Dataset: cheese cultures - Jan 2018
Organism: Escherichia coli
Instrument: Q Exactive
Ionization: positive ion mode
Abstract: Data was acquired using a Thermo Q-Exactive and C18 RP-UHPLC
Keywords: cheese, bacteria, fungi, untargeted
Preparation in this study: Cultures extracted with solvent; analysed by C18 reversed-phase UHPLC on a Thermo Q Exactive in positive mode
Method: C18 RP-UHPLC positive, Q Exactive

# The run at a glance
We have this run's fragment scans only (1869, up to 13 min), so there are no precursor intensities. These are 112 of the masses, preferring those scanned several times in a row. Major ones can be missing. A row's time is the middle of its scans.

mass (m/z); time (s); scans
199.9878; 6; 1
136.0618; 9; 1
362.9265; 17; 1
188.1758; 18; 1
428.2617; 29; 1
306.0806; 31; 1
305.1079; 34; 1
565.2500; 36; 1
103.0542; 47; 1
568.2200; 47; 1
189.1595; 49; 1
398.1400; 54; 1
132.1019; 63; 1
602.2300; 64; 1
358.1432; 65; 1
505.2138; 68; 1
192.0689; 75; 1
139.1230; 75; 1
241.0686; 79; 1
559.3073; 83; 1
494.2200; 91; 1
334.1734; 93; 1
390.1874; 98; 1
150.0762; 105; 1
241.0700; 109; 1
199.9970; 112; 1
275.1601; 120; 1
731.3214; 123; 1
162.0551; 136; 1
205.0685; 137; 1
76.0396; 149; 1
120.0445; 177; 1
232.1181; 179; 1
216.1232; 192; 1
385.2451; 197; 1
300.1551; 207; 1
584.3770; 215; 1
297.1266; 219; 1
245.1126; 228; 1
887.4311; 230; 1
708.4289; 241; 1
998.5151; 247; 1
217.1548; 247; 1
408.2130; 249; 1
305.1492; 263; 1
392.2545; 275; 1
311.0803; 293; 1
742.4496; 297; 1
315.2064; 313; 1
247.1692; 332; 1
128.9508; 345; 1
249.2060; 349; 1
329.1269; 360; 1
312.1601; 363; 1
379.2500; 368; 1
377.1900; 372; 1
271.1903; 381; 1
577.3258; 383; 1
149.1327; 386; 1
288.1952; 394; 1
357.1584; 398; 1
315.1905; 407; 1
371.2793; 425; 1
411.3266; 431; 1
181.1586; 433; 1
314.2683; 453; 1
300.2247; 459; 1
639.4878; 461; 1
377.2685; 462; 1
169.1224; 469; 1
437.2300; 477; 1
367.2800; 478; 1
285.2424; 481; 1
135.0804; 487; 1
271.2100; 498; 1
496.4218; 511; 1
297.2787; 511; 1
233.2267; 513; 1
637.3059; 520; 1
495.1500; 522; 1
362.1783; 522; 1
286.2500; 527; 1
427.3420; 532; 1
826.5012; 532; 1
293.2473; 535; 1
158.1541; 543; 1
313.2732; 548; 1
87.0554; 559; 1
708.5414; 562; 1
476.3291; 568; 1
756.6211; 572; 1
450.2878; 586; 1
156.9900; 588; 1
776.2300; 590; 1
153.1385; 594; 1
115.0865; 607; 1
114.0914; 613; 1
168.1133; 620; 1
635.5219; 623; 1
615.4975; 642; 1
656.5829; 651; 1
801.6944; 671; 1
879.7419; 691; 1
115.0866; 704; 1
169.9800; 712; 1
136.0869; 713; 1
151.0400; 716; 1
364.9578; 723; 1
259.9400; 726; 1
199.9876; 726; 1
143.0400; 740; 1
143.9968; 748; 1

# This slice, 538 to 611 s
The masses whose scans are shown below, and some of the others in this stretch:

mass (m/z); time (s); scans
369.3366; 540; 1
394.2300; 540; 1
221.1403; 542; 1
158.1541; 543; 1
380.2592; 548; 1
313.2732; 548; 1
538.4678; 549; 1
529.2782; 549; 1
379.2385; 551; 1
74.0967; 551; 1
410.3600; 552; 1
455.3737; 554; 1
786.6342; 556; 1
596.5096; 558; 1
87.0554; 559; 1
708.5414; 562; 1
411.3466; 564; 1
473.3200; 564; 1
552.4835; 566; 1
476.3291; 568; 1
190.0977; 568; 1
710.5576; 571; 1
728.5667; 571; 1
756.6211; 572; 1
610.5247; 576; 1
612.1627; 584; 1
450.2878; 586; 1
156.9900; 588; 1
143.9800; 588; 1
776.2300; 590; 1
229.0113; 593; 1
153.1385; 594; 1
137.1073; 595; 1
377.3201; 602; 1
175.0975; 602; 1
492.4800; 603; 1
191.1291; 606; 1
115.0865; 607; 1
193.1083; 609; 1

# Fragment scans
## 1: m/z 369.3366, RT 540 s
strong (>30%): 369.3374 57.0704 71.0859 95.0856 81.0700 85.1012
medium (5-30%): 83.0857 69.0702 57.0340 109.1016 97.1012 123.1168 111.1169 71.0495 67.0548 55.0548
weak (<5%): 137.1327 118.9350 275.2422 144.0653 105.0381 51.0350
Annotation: Composition C23H45O3+; not identified further.
Peak formulas, by exact mass:
m/z 369.3374 C23H45O3+ (precursor)
m/z 137.1327 C10H17+
m/z 123.1168 C9H15+
m/z 111.1169 C8H15+
m/z 109.1016 C8H13+
m/z 97.1012 C7H13+
m/z 95.0856 C7H11+
m/z 85.1012 C6H13+
m/z 83.0857 C6H11+
m/z 81.0700 C6H9+
m/z 71.0859 C5H11+
m/z 71.0495 C4H7O+
m/z 69.0702 C5H9+
m/z 67.0548 C5H7+
m/z 57.0704 C4H9+
m/z 57.0340 C3H5O+
m/z 55.0548 C4H7+

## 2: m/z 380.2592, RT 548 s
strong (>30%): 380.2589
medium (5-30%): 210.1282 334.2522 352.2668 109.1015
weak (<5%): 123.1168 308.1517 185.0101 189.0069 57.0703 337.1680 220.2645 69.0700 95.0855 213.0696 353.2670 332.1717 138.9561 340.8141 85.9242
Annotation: Best ion formula, uncertain: C25H34NO2+.
Peak formulas, by exact mass:
m/z 380.2589 C25H34NO2+ (precursor)
m/z 334.2522 C24H32N+ loss of CH2O2
m/z 210.1282 C15H16N+
m/z 123.1168 C9H15+
m/z 109.1015 C8H13+
m/z 95.0855 C7H11+
m/z 69.0700 C5H9+
m/z 57.0703 C4H9+

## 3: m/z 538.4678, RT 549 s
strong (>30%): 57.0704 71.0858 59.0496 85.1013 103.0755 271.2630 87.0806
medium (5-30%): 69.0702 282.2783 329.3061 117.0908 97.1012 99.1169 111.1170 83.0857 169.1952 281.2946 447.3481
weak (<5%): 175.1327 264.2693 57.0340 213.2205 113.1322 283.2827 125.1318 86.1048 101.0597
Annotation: Composition C29H64NO7+; not identified further. Class: Organooxygen compounds.
Peak formulas, by exact mass:
m/z 282.2783 C18H36NO+
m/z 271.2630 C17H35O2+
m/z 264.2693 C18H34N+
m/z 175.1327 C9H19O3+
m/z 169.1952 C12H25+
m/z 117.0908 C6H13O2+
m/z 111.1170 C8H15+
m/z 103.0755 C5H11O2+
m/z 99.1169 C7H15+
m/z 97.1012 C7H13+
m/z 87.0806 C5H11O+
m/z 85.1013 C6H13+
m/z 83.0857 C6H11+
m/z 71.0858 C5H11+
m/z 69.0702 C5H9+
m/z 59.0496 C3H7O+
m/z 57.0704 C4H9+

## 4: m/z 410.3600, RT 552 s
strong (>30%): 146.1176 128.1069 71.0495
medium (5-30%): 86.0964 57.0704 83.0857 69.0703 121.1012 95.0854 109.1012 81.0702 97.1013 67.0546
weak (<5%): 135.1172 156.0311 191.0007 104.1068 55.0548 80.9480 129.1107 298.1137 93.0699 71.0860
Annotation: Small ions: 146.1176 C7H16NO2+, 128.1069 C7H14NO+, 121.1012 C9H13+, 109.1012 C8H13+, 97.1013 C7H13+, 95.0854 C7H11+, 86.0964 C5H12N+, 83.0857 C6H11+, 81.0702 C6H9+, 71.0495 C4H7O+, 69.0703 C5H9+, 67.0546 C5H7+, 57.0704 C4H9+.

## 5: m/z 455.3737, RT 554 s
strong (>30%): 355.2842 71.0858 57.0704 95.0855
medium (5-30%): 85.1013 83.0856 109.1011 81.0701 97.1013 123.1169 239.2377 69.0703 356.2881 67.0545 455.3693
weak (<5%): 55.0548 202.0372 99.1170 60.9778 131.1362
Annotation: Level 4: C27H50O5 | [M+H]+.
Peak formulas, by exact mass:
m/z 455.3693 C27H51O5+ (precursor)
m/z 355.2842 C21H39O4+
m/z 239.2377 C16H31O+
m/z 123.1169 C9H15+
m/z 109.1011 C8H13+
m/z 97.1013 C7H13+
m/z 95.0855 C7H11+
m/z 85.1013 C6H13+
m/z 83.0856 C6H11+
m/z 81.0701 C6H9+
m/z 71.0858 C5H11+
m/z 69.0703 C5H9+
m/z 67.0545 C5H7+
m/z 57.0704 C4H9+

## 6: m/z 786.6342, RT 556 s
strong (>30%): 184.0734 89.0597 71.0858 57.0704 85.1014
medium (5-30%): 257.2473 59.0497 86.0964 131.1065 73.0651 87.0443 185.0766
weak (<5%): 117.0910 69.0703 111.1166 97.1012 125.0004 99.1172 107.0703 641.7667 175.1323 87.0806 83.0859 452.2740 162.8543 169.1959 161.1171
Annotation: The ion is best explained as C45H89NO7P+.
Peak formulas, by exact mass:
m/z 257.2473 C16H33O2+
m/z 184.0734 C5H15NO4P+
m/z 131.1065 C7H15O2+
m/z 117.0910 C6H13O2+
m/z 87.0443 C4H7O2+
m/z 86.0964 C5H12N+
m/z 85.1014 C6H13+
m/z 73.0651 C4H9O+
m/z 71.0858 C5H11+
m/z 69.0703 C5H9+
m/z 59.0497 C3H7O+
m/z 57.0704 C4H9+

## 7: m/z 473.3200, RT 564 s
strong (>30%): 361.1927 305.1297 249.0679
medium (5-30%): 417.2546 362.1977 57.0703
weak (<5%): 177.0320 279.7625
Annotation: C29H46O3P+; most likely C29H45O3P as [M+H]+. No structure assigned. Class: Benzene and substituted derivatives.
Peak formulas, by exact mass:
m/z 417.2546 C25H38O3P+ loss of C4H8
m/z 361.1927 C21H30O3P+
m/z 305.1297 C17H22O3P+
m/z 249.0679 C13H14O3P+
m/z 57.0703 C4H9+
Chance of each structure for C29H45O3P [M+H]+:
CC(C)(C)c1ccc(OP(C)(=O)Oc2ccc(C(C)(C)C)cc2C(C)(C)C)c(C(C)(C)C)c1 25%
bis(2,4-ditert-butylphenyl) methyl phosphite, COP(Oc1ccc(C(C)(C)C)cc1C(C)(C)C)Oc1ccc(C(C)(C)C)cc1C(C)(C)C 14%
Cc1cc(C(C)(C)C)c(OP(O)Oc2ccc(C(C)(C)C)cc2C(C)(C)C)c(C(C)(C)C)c1 11%
not listed 50%

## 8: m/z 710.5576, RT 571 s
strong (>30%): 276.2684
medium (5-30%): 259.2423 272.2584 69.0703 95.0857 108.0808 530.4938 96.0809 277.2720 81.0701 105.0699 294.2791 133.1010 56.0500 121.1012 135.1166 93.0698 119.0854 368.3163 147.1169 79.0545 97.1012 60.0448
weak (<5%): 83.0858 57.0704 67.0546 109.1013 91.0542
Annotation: Composition C41H76NO8+; not identified further. Class: Sphingolipids.
Peak formulas, by exact mass:
m/z 530.4938 C35H64NO2+
m/z 368.3163 C22H42NO3+
m/z 294.2791 C19H36NO+
m/z 276.2684 C19H34N+
m/z 272.2584 C16H34NO2+
m/z 259.2423 C19H31+
m/z 147.1169 C11H15+
m/z 135.1166 C10H15+
m/z 133.1010 C10H13+
m/z 121.1012 C9H13+
m/z 119.0854 C9H11+
m/z 108.0808 C7H10N+
m/z 105.0699 C8H9+
m/z 97.1012 C7H13+
m/z 96.0809 C6H10N+
m/z 95.0857 C7H11+
m/z 93.0698 C7H9+
m/z 81.0701 C6H9+
m/z 79.0545 C6H7+
m/z 69.0703 C5H9+
m/z 60.0448 C2H6NO+
m/z 56.0500 C3H6N+

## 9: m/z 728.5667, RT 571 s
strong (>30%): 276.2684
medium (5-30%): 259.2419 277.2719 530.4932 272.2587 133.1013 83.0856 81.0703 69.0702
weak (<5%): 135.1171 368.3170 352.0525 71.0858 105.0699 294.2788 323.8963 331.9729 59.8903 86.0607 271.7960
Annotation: Likely the lipid HexCer 35:2;O3 (C41H77NO9, [M+H]+).
Peak formulas, by exact mass:
m/z 530.4932 C35H64NO2+
m/z 368.3170 C22H42NO3+
m/z 294.2788 C19H36NO+
m/z 276.2684 C19H34N+
m/z 272.2587 C16H34NO2+
m/z 259.2419 C19H31+
m/z 135.1171 C10H15+
m/z 133.1013 C10H13+
m/z 105.0699 C8H9+
m/z 83.0856 C6H11+
m/z 81.0703 C6H9+
m/z 71.0858 C5H11+
m/z 69.0702 C5H9+

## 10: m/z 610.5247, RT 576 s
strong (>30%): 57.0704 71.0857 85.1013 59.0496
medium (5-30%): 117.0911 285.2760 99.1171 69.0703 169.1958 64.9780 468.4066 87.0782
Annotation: C33H72NO8+; most likely C33H68O8 as [M+NH4]+. No structure assigned.
Peak formulas, by exact mass:
m/z 169.1958 C12H25+
m/z 117.0911 C6H13O2+
m/z 99.1171 C7H15+
m/z 85.1013 C6H13+
m/z 71.0857 C5H11+
m/z 69.0703 C5H9+
m/z 59.0496 C3H7O+
m/z 57.0704 C4H9+
Chance of each structure for C33H68O8 [M+NH4]+:
CCCCCCCCCCCCOCC(C)OCC(C)OCC(C)OCC(C)OCC(C)OCC(C)OCC(C)O (in silico) 13%
CCCCCCCCCCCCOC(C)COC(C)COC(C)COC(C)COC(C)COC(C)COC(C)CO (in silico) 4%
not listed 83%

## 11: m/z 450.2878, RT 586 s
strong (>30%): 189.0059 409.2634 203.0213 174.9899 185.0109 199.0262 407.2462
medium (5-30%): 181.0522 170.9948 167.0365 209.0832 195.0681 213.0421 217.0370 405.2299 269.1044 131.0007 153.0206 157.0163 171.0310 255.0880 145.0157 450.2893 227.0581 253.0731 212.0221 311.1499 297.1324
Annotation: Ranked ion formulas (unconfirmed): C22H44NO6S+ 0.13. Precursor loses C2H7N to 405.2299.

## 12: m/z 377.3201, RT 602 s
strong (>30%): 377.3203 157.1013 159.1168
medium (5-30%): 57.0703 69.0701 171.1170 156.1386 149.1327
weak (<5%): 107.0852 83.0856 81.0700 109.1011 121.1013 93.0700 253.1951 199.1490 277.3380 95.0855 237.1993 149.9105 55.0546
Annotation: Composition C28H41+; not identified further.
Peak formulas, by exact mass:
m/z 377.3203 C28H41+ (precursor)
m/z 253.1951 C19H25+
m/z 199.1490 C15H19+
m/z 171.1170 C13H15+
m/z 159.1168 C12H15+
m/z 157.1013 C12H13+
m/z 149.1327 C11H17+
m/z 121.1013 C9H13+
m/z 109.1011 C8H13+
m/z 107.0852 C8H11+
m/z 95.0855 C7H11+
m/z 93.0700 C7H9+
m/z 83.0856 C6H11+
m/z 81.0700 C6H9+
m/z 69.0701 C5H9+
m/z 57.0703 C4H9+
Chance of each structure for C28H44O2 [M+H-2H2O]+:
CC1=C(C=CC2=CCCC3(C)C2CCC3C(C)C=CC(C)C(C)C)CC(O)CC1O 6%
CC(C)C(C)C=CC(C)C1CCC2C3=C(CCC21C)C1(C)CCC(O)CC1(O)C=C3 (in silico) 5%
not listed 89%

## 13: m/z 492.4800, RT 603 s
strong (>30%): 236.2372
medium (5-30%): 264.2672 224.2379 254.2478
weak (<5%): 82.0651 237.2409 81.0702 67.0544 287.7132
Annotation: Tentatively the lipid Cer 32:1;O2 (C32H63NO3, [M+H-H2O]+).
Peak formulas, by exact mass:
m/z 254.2478 C16H32NO+
m/z 236.2372 C16H30N+
m/z 224.2379 C15H30N+
m/z 82.0651 C5H8N+

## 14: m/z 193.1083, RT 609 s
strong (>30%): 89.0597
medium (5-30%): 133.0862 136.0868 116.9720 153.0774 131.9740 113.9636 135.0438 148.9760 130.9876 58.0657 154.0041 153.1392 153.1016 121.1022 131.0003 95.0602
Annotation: Best ion formula, uncertain: C9H13N4O+. This ion alone may not settle the call.

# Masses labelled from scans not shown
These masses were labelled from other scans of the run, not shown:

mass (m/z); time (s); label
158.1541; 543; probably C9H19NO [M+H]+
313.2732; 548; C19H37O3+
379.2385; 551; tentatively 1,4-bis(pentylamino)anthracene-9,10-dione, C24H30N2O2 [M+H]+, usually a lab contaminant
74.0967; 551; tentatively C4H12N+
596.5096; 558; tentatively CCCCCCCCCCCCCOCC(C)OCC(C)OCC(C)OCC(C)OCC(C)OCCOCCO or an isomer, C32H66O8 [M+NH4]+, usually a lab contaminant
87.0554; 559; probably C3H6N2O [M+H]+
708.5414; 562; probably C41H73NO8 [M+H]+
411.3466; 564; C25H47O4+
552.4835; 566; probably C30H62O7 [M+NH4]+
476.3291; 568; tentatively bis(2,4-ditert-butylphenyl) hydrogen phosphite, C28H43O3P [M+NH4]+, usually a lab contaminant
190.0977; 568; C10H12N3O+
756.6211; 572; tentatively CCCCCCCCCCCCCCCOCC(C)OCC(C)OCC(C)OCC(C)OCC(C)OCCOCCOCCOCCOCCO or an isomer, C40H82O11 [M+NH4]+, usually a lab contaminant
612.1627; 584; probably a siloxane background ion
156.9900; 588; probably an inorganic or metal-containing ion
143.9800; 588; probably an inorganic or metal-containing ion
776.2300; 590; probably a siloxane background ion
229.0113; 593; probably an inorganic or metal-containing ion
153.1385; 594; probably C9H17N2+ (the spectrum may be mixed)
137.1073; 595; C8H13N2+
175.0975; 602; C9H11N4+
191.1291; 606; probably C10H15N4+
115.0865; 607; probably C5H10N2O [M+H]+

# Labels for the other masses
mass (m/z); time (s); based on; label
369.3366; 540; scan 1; C23H45O3+
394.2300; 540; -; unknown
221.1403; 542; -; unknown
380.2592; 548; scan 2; tentatively C25H34NO2+
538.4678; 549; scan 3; C29H64NO7+
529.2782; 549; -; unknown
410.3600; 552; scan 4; unknown
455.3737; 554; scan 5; probably C27H50O5 [M+H]+
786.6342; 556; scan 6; C45H89NO7P+
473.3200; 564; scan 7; probably C29H45O3P [M+H]+
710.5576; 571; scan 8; C41H76NO8+
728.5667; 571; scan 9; likely HexCer 35:2;O3, C41H77NO9 [M+H]+
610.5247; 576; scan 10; probably C33H68O8 [M+NH4]+
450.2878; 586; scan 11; unknown
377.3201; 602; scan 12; C28H41+
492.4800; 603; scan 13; tentatively Cer 32:1;O2, C32H63NO3 [M+H-H2O]+
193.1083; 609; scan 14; tentatively C9H13N4O+